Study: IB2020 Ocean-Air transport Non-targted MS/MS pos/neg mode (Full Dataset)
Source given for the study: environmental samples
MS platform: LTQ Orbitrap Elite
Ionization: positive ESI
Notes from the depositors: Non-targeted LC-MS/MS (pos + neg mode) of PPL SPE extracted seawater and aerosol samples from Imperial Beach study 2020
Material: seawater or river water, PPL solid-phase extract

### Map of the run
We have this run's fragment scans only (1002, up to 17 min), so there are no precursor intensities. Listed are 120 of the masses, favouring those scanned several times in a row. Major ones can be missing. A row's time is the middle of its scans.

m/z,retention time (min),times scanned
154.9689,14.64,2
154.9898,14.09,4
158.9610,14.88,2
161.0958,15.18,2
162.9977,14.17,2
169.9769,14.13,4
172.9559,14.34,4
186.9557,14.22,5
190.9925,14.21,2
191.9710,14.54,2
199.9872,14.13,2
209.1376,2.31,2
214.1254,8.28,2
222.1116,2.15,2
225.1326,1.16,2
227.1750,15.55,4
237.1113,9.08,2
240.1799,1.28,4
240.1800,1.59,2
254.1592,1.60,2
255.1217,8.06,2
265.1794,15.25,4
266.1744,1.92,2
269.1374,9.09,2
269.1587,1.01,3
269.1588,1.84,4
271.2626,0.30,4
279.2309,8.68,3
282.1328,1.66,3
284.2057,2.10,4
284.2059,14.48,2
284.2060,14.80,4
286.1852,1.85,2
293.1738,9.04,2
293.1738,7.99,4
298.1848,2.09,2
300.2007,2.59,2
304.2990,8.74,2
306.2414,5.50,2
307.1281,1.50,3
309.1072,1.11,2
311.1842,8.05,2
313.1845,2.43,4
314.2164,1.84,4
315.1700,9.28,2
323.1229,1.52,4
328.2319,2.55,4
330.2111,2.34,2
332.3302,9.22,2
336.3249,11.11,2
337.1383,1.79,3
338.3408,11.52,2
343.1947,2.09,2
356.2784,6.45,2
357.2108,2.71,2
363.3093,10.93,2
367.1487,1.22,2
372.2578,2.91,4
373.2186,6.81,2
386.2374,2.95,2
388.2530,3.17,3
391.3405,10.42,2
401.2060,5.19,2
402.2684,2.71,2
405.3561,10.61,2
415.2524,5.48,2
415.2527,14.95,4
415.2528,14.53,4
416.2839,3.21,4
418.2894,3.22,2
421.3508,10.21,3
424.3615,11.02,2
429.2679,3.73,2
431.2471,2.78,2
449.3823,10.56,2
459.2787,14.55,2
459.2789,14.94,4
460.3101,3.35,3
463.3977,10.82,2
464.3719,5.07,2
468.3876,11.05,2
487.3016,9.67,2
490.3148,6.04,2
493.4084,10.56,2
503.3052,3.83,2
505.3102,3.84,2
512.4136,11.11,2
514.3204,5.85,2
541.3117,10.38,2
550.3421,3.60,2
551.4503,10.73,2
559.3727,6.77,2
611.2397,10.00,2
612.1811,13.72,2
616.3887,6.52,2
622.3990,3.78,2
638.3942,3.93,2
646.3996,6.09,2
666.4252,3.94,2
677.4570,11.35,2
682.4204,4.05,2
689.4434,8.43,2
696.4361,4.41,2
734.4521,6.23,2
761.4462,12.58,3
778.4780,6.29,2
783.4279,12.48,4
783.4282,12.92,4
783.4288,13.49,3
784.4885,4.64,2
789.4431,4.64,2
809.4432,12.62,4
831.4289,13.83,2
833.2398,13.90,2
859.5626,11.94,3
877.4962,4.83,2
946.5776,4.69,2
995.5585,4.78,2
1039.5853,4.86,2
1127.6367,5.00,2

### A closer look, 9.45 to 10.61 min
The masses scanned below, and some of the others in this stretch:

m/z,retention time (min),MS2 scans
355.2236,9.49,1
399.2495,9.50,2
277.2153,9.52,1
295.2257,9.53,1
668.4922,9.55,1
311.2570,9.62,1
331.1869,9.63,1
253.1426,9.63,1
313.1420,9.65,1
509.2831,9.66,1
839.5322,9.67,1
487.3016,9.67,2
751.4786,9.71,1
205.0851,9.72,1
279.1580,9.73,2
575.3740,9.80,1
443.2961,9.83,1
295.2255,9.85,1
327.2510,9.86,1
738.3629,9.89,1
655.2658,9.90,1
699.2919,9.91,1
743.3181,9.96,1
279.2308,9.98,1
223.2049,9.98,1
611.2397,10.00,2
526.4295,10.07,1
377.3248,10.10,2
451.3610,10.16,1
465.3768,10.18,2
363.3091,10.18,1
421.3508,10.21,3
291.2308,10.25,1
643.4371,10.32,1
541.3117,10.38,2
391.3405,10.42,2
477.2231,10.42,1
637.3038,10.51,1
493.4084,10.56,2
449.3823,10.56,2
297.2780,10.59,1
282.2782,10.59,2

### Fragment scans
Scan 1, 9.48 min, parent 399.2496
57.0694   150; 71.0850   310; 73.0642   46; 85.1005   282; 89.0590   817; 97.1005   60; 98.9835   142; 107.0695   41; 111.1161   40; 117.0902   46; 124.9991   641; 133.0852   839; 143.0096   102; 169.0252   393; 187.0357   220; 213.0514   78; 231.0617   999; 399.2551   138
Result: Tentatively 2-[2-(2-dodecoxyethoxy)ethoxy]ethyl dihydrogen phosphate, CCCCCCCCCCCCOCCOCCOCCOP(=O)(O)O or a related isomer (C18H39O7P, [M+H]+). Class: Organic phosphoric acids and derivatives.
Possible structures for C18H39O7P [M+H]+ (probability): 2-[2-(2-dodecoxyethoxy)ethoxy]ethyl dihydrogen phosphate, CCCCCCCCCCCCOCCOCCOCCOP(=O)(O)O, p=0.39; none of these, p=0.61
Fragment ions: 231.0617: C6H16O7P+; 213.0514: C6H14O6P+; 187.0357: C4H12O6P+; 169.0252: C4H10O5P+; 143.0096: C2H8O5P+; 133.0852: C6H13O3+; 124.9991: C2H6O4P+; 117.0902: C6H13O2+; 111.1161: C8H15+; 107.0695: C4H11O3+; 98.9835: H4O4P+; 97.1005: C7H13+; 89.0590: C4H9O2+; 85.1005: C6H13+; 73.0642: C4H9O+; 71.0850: C5H11+; 57.0694: C4H9+

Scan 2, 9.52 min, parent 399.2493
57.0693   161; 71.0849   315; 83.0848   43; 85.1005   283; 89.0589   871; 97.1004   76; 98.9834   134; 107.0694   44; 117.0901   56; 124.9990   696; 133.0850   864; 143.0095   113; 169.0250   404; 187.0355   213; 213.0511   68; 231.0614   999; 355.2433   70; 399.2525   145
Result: Tentatively 2-[2-(2-dodecoxyethoxy)ethoxy]ethyl dihydrogen phosphate, CCCCCCCCCCCCOCCOCCOCCOP(=O)(O)O or a related isomer (C18H39O7P, [M+H]+). Class: Organic phosphoric acids and derivatives.
Possible structures for C18H39O7P [M+H]+ (probability): 2-[2-(2-dodecoxyethoxy)ethoxy]ethyl dihydrogen phosphate, CCCCCCCCCCCCOCCOCCOCCOP(=O)(O)O, p=0.39; none of these, p=0.61
Fragment ions: 399.2525: C18H40O7P+ (precursor); 231.0614: C6H16O7P+; 213.0511: C6H14O6P+; 187.0355: C4H12O6P+; 169.0250: C4H10O5P+; 143.0095: C2H8O5P+; 133.0850: C6H13O3+; 124.9990: C2H6O4P+; 117.0901: C6H13O2+; 107.0694: C4H11O3+; 98.9834: H4O4P+; 97.1004: C7H13+; 89.0589: C4H9O2+; 85.1005: C6H13+; 83.0848: C6H11+; 71.0849: C5H11+; 57.0693: C4H9+

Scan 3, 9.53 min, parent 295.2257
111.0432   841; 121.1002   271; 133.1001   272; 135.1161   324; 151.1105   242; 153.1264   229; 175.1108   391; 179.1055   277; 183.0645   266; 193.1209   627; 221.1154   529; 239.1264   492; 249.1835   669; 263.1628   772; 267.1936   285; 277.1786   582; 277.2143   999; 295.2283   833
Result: Precursor loses H2O to 277.2143, C2H4 to 267.1936, C2H6O to 249.1835. Small ions: 153.1264 C10H17O+, 151.1105 C10H15O+, 135.1161 C10H15+, 133.1001 C10H13+, 121.1002 C9H13+, 111.0432 C6H7O2+.

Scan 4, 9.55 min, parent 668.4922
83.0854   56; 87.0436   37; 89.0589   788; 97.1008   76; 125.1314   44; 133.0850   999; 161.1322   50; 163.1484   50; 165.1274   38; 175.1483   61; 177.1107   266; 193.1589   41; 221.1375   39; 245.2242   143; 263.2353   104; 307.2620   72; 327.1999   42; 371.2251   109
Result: Likely formula C34H66O11 ([M+NH4]+, ion C34H70NO11+).
Fragment ions: 371.2251: C16H35O9+; 327.1999: C14H31O8+; 307.2620: C20H35O2+; 263.2353: C18H31O+; 245.2242: C18H29+; 177.1107: C8H17O4+; 161.1322: C12H17+; 133.0850: C6H13O3+; 125.1314: C9H17+; 97.1008: C7H13+; 89.0589: C4H9O2+; 83.0854: C6H11+

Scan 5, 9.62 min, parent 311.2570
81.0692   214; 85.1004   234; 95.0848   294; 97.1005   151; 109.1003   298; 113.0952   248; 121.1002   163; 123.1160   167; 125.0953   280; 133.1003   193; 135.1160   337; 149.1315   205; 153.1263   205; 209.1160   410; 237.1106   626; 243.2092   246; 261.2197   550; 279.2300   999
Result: A weak lead: FA 18:2;O methyl ester, C19H34O3, [M+H]+.
Fragment ions: 279.2300: C18H31O2+; 261.2197: C18H29O+; 243.2092: C18H27+; 153.1263: C10H17O+; 149.1315: C11H17+; 135.1160: C10H15+; 133.1003: C10H13+; 125.0953: C8H13O+; 123.1160: C9H15+; 121.1002: C9H13+; 113.0952: C7H13O+; 109.1003: C8H13+; 97.1005: C7H13+; 95.0848: C7H11+; 85.1004: C6H13+; 81.0692: C6H9+

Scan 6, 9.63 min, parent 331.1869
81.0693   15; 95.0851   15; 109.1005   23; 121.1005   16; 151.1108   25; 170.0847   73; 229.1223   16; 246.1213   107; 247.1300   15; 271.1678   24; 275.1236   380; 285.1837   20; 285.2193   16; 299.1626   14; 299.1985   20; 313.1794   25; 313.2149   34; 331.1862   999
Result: Ion formula probably C18H28NaO4+.
Fragment ions: 331.1862: C18H28NaO4+ (precursor); 275.1236: C14H20NaO4+; 271.1678: C18H23O2+; 246.1213: C13H19NaO3+•; 151.1108: C10H15O+; 121.1005: C9H13+; 109.1005: C8H13+; 95.0851: C7H11+

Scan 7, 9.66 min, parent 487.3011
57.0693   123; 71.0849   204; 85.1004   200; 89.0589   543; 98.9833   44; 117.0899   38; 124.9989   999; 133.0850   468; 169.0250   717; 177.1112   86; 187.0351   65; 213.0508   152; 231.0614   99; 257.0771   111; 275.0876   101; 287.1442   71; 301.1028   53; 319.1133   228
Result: Tentatively CCCCCCCCCCCCOCCOCCOCCOCCOCCOP(=O)(O)O or a related isomer (C22H47O9P, [M+H]+). Class: Organic phosphoric acids and derivatives.
Fragment ions: 319.1133: C10H24O9P+; 301.1028: C10H22O8P+; 275.0876: C8H20O8P+; 257.0771: C8H18O7P+; 231.0614: C6H16O7P+; 213.0508: C6H14O6P+; 187.0351: C4H12O6P+; 177.1112: C8H17O4+; 169.0250: C4H10O5P+; 133.0850: C6H13O3+; 124.9989: C2H6O4P+; 98.9833: H4O4P+; 89.0589: C4H9O2+; 85.1004: C6H13+; 71.0849: C5H11+; 57.0693: C4H9+

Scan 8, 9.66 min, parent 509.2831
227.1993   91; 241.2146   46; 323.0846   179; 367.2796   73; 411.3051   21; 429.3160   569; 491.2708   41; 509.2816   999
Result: Appears at about the same time as scan 7, and the two masses fit one molecule, C22H47O9P, as [M+H]+ there and [M+Na]+ here. Tentatively CCCCCCCCCCCCOCCOCCOCCOCCOCCOP(=O)(O)O or a related isomer (C22H47O9P, [M+Na]+).
Fragment ions: 509.2816: C22H47NaO9P+ (precursor); 491.2708: C22H45NaO8P+; 429.3160: C22H46NaO6+; 367.2796: C20H40NaO4+; 323.0846: C10H21NaO8P+; 241.2146: C15H29O2+; 227.1993: C14H27O2+

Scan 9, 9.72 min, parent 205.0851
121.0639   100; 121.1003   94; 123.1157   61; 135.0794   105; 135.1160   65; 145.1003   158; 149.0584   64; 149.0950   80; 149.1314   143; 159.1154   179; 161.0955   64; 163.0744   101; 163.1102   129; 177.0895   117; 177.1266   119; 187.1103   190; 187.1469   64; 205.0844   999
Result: The ion is C12H13O3+.
Fragment ions: 205.0844: C12H13O3+ (precursor); 177.0895: C11H13O2+; 163.0744: C10H11O2+; 161.0955: C11H13O+; 149.0950: C10H13O+; 149.0584: C9H9O2+; 135.0794: C9H11O+; 121.1003: C9H13+; 121.0639: C8H9O+

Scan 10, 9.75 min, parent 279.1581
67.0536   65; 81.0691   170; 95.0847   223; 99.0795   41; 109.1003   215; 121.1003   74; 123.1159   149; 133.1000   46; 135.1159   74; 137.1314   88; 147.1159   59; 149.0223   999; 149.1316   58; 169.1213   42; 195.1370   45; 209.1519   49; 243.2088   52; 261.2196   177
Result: Likely formula C16H22O4 ([M+H]+, ion C16H23O4+). Class: Benzene and substituted derivatives.
Fragment ions: 209.1519: C13H21O2+; 195.1370: C12H19O2+; 169.1213: C10H17O2+; 149.1316: C11H17+; 149.0223: C8H5O3+; 147.1159: C11H15+; 137.1314: C10H17+; 135.1159: C10H15+; 133.1000: C10H13+; 123.1159: C9H15+; 121.1003: C9H13+; 109.1003: C8H13+; 99.0795: C6H11O+; 95.0847: C7H11+; 81.0691: C6H9+; 67.0536: C5H7+

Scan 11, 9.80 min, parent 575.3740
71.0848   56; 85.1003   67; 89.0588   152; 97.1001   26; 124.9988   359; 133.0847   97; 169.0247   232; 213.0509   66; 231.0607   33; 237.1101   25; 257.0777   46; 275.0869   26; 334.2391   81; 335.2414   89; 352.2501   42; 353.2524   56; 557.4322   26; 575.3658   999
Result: Small ions: 133.0847 C6H13O3+, 97.1001 C7H13+, 89.0588 C4H9O2+, 85.1003 C6H13+, 71.0848 C5H11+.

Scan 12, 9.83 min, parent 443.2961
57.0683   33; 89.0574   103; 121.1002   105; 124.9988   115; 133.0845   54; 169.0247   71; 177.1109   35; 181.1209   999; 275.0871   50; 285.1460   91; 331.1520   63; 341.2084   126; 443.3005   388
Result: Ion formula probably C22H44NaO7+. This scan alone may not settle the call.
Possible structures for C22H44O7 [M+Na]+ (probability): 3,6,9,12,15-Pentaoxaheptacosanoicacid, CCCCCCCCCCCCOCCOCCOCCOCCOCC(=O)O, p=0.33; none of these, p=0.67
Fragment ions: 181.1209: C11H17O2+; 133.0845: C6H13O3+; 121.1002: C9H13+

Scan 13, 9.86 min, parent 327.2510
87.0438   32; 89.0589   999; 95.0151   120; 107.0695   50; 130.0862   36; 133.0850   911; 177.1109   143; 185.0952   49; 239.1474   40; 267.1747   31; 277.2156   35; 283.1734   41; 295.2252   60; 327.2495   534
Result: Ion formula probably C17H36NaO4+.
Fragment ions: 327.2495: C17H36NaO4+ (precursor); 107.0695: C4H11O3+

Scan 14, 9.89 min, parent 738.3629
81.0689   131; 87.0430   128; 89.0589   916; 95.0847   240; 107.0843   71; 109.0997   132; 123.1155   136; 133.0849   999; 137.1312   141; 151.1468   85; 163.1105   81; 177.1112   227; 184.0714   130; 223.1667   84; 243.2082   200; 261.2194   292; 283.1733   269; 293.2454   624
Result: Small ions: 163.1105 C11H15O+, 151.1468 C11H19+, 137.1312 C10H17+, 133.0849 C6H13O3+, 123.1155 C9H15+, 107.0843 C8H11+, 95.0847 C7H11+, 89.0589 C4H9O2+, 87.0430 C4H7O2+, 81.0689 C6H9+. Candidate ion formulas, none certain: C32H56N3O16+ 0.10.

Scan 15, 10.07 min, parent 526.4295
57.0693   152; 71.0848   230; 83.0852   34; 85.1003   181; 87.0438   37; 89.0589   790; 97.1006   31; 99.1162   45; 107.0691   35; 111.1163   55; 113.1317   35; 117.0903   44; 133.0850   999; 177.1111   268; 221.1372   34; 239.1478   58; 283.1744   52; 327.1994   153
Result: Tentatively CCCCCCCCCCCCCOCCOCCOCCOCCOCCOCCOCCO or a related isomer (C27H56O8, [M+NH4]+). Class: Organooxygen compounds.
Fragment ions: 327.1994: C14H31O8+; 239.1478: C10H23O6+; 117.0903: C6H13O2+; 111.1163: C8H15+; 99.1162: C7H15+; 85.1003: C6H13+; 71.0848: C5H11+; 57.0693: C4H9+

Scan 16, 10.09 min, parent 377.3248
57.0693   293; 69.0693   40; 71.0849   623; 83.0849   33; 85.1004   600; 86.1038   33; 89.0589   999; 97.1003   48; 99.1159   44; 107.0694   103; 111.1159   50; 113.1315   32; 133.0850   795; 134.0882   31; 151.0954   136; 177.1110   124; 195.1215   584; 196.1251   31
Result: Tentatively 2-[2-[2-(2-tridecoxyethoxy)ethoxy]ethoxy]ethanol, CCCCCCCCCCCCCOCCOCCOCCOCCO or a related isomer (C21H44O5, [M+H]+). Class: Organooxygen compounds.
Fragment ions: 195.1215: C8H19O5+; 151.0954: C6H15O4+; 111.1159: C8H15+; 107.0694: C4H11O3+; 99.1159: C7H15+; 97.1003: C7H13+; 85.1004: C6H13+; 71.0849: C5H11+; 69.0693: C5H9+; 57.0693: C4H9+

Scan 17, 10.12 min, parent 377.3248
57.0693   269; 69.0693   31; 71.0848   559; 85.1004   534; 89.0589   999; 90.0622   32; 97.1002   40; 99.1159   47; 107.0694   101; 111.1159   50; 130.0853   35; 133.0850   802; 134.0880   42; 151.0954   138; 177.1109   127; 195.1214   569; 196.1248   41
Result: Tentatively 2-[2-[2-(2-tridecoxyethoxy)ethoxy]ethoxy]ethanol, CCCCCCCCCCCCCOCCOCCOCCOCCO or a related isomer (C21H44O5, [M+H]+). Class: Organooxygen compounds.
Fragment ions: 195.1214: C8H19O5+; 151.0954: C6H15O4+; 111.1159: C8H15+; 107.0694: C4H11O3+; 99.1159: C7H15+; 85.1004: C6H13+; 71.0848: C5H11+; 57.0693: C4H9+

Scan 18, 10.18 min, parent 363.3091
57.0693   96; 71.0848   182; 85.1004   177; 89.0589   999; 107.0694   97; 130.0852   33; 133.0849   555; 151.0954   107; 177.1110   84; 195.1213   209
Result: Tentatively 3,6,9,12-Tetraoxatetracosan-1-ol, CCCCCCCCCCCCOCCOCCOCCOCCO or a related isomer (C20H42O5, [M+H]+). Class: Organooxygen compounds.
Fragment ions: 195.1213: C8H19O5+; 151.0954: C6H15O4+; 107.0694: C4H11O3+; 85.1004: C6H13+; 71.0848: C5H11+; 57.0693: C4H9+

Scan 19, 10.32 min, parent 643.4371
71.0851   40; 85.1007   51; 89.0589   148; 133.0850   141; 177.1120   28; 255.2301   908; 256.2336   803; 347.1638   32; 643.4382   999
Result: Likely formula C33H64O10 ([M+Na]+, ion C33H64NaO10+). Another ion of the same compound would help confirm this.
Fragment ions: 643.4382: C33H64NaO10+ (precursor); 255.2301: C16H31O2+; 133.0850: C6H13O3+; 89.0589: C4H9O2+; 85.1007: C6H13+; 71.0851: C5H11+

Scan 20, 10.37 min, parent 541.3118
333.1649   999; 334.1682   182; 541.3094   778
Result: Ion formula probably C30H46NaO7+.
Fragment ions: 541.3094: C30H46NaO7+ (precursor); 333.1649: C17H26NaO5+

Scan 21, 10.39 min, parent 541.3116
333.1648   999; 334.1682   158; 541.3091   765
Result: Ion formula probably C30H46NaO7+.
Fragment ions: 541.3091: C30H46NaO7+ (precursor); 333.1648: C17H26NaO5+

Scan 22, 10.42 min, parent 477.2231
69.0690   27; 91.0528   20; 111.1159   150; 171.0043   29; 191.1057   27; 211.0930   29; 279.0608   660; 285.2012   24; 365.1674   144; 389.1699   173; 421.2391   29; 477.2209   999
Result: Tentatively CC(C)C(=O)OCC(C)(C)C(OC(=O)c1ccccc1C(=O)OCc1ccccc1)C(C)C or a related isomer (C27H34O6, [M+Na]+). Class: Benzene and substituted derivatives.
Fragment ions: 477.2209: C27H34NaO6+ (precursor); 389.1699: C23H26NaO4+; 279.0608: C15H12NaO4+; 211.0930: C9H16NaO4+; 191.1057: C12H15O2+; 111.1159: C8H15+; 69.0690: C5H9+

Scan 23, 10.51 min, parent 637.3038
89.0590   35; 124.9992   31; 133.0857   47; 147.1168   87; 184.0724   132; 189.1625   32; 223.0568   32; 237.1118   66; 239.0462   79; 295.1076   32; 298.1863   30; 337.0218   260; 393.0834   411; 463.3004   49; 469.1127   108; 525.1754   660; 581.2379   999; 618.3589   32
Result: [M+H]+ of C33H50O8P2; best candidate, uncertain: CC(C)(C)c1ccc(OP2(=O)OCC3(CO2)COP(=O)(Oc2ccc(C(C)(C)C)cc2C(C)(C)C)OC3)c(C(C)(C)C)c1.
Possible structures for C33H50O8P2 [M+H]+ (probability): CC(C)(C)c1ccc(OP2(=O)OCC3(CO2)COP(=O)(Oc2ccc(C(C)(C)C)cc2C(C)(C)C)OC3)c(C(C)(C)C)c1, p=0.63; none of these, p=0.37
Fragment ions: 581.2379: C29H43O8P2+; 525.1754: C25H35O8P2+; 469.1127: C21H27O8P2+; 393.0834: C15H23O8P2+; 337.0218: C11H15O8P2+; 147.1168: C11H15+

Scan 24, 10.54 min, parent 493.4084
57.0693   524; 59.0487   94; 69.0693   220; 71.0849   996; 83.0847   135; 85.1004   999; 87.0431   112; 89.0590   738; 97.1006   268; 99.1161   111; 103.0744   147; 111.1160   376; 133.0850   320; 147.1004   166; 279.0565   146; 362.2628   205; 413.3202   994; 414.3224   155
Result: Ion formula probably C27H57O7+.
Fragment ions: 147.1004: C7H15O3+; 111.1160: C8H15+; 103.0744: C5H11O2+; 99.1161: C7H15+; 97.1006: C7H13+; 87.0431: C4H7O2+; 85.1004: C6H13+; 83.0847: C6H11+; 71.0849: C5H11+; 69.0693: C5H9+; 59.0487: C3H7O+; 57.0693: C4H9+

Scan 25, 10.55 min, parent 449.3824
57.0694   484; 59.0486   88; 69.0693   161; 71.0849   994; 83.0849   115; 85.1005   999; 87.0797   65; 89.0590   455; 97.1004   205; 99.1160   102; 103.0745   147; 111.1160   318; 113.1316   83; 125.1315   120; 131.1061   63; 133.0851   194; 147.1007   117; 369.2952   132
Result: Ion formula probably C25H53O6+.
Possible structures for C25H52O6 [M+H]+ (probability): CCCCCCCCCCCCCOCC(C)OCC(C)OCCOCCOCCO, p=0.10; CCCCCCCCCCCCOCC(C)OCC(C)OCC(C)OCCOCCO, p=0.06; none of these, p=0.84
Fragment ions: 147.1007: C7H15O3+; 131.1061: C7H15O2+; 125.1315: C9H17+; 113.1316: C8H17+; 111.1160: C8H15+; 103.0745: C5H11O2+; 99.1160: C7H15+; 97.1004: C7H13+; 87.0797: C5H11O+; 85.1005: C6H13+; 83.0849: C6H11+; 71.0849: C5H11+; 69.0693: C5H9+; 59.0486: C3H7O+; 57.0694: C4H9+

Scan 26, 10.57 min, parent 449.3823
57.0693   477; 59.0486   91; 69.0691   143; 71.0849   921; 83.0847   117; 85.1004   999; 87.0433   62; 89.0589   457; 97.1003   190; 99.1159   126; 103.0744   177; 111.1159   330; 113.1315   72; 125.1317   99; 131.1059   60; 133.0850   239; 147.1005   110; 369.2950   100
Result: Ion formula probably C25H53O6+.
Possible structures for C25H52O6 [M+H]+ (probability): CCCCCCCCCCCCCOCC(C)OCC(C)OCCOCCOCCO, p=0.10; CCCCCCCCCCCCOCC(C)OCC(C)OCC(C)OCCOCCO, p=0.06; none of these, p=0.84
Fragment ions: 147.1005: C7H15O3+; 131.1059: C7H15O2+; 125.1317: C9H17+; 113.1315: C8H17+; 111.1159: C8H15+; 103.0744: C5H11O2+; 99.1159: C7H15+; 97.1003: C7H13+; 87.0433: C4H7O2+; 85.1004: C6H13+; 83.0847: C6H11+; 71.0849: C5H11+; 69.0691: C5H9+; 59.0486: C3H7O+; 57.0693: C4H9+

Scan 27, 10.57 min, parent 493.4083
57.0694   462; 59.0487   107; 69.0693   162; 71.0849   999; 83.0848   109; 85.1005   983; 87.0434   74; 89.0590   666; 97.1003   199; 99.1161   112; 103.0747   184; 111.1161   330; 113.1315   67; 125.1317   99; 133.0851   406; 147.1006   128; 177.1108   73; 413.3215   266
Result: Ion formula probably C27H57O7+.
Fragment ions: 147.1006: C7H15O3+; 125.1317: C9H17+; 113.1315: C8H17+; 111.1161: C8H15+; 103.0747: C5H11O2+; 99.1161: C7H15+; 97.1003: C7H13+; 87.0434: C4H7O2+; 85.1005: C6H13+; 83.0848: C6H11+; 71.0849: C5H11+; 69.0693: C5H9+; 59.0487: C3H7O+; 57.0694: C4H9+

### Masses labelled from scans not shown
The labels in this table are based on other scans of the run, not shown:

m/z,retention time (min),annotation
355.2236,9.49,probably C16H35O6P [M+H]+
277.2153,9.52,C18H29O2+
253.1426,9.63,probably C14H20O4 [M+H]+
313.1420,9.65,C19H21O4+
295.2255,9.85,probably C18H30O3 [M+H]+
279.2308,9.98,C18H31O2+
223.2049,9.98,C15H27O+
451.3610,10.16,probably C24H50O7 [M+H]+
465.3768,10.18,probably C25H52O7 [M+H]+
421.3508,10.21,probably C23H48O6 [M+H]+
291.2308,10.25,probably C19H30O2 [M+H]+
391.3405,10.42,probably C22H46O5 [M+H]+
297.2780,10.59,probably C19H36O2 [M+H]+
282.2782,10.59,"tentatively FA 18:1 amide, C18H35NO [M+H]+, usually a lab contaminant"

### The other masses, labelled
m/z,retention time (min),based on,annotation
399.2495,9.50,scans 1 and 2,"tentatively 2-[2-(2-dodecoxyethoxy)ethoxy]ethyl dihydrogen phosphate or an isomer, C18H39O7P [M+H]+, usually a lab contaminant"
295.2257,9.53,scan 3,not assigned
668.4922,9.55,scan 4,probably C34H66O11 [M+NH4]+
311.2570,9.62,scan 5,"tentatively FA 18:2;O methyl ester, C19H34O3 [M+H]+"
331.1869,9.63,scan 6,tentatively C18H28NaO4+
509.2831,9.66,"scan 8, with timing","probably [M+Na]+ of the molecule that gives 487.3016 (tentatively CCCCCCCCCCCCOCCOCCOCCOCCOCCOP(=O)(O)O or an isomer), usually a lab contaminant"
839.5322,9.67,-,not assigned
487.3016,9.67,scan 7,"tentatively CCCCCCCCCCCCOCCOCCOCCOCCOCCOP(=O)(O)O or an isomer, C22H47O9P [M+H]+, usually a lab contaminant"
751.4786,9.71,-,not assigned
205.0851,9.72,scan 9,C12H13O3+
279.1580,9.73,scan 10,probably C16H22O4 [M+H]+
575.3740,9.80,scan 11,not assigned
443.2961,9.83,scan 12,tentatively C22H44NaO7+
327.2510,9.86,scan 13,tentatively C17H36NaO4+
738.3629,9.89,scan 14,not assigned
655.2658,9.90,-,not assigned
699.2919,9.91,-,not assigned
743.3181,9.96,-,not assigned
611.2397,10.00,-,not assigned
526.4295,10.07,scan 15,"tentatively CCCCCCCCCCCCCOCCOCCOCCOCCOCCOCCOCCO or an isomer, C27H56O8 [M+NH4]+, usually a lab contaminant"
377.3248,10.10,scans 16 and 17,"tentatively 2-[2-[2-(2-tridecoxyethoxy)ethoxy]ethoxy]ethanol or an isomer, C21H44O5 [M+H]+, usually a lab contaminant"
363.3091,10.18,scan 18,"tentatively 3,6,9,12-Tetraoxatetracosan-1-ol or an isomer, C20H42O5 [M+H]+, usually a lab contaminant"
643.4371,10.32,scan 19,probably C33H64O10 [M+Na]+
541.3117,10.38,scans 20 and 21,tentatively C30H46NaO7+
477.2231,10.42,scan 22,"tentatively CC(C)C(=O)OCC(C)(C)C(OC(=O)c1ccccc1C(=O)OCc1ccccc1)C(C)C or an isomer, C27H34O6 [M+Na]+, usually a lab contaminant"
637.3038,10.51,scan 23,"tentatively CC(C)(C)c1ccc(OP2(=O)OCC3(CO2)COP(=O)(Oc2ccc(C(C)(C)C)cc2C(C)(C)C)OC3)c(C(C)(C)C)c1, C33H50O8P2 [M+H]+, usually a lab contaminant"
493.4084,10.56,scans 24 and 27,tentatively C27H57O7+
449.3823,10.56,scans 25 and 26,tentatively C25H53O6+

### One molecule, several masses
- At 9.67 min, 2 masses probably come from one molecule, tentatively CCCCCCCCCCCCOCCOCCOCCOCCOCCOP(=O)(O)O or an isomer (C22H47O9P), usually a lab contaminant: 487.3016 [M+H]+ and 509.2831 [M+Na]+.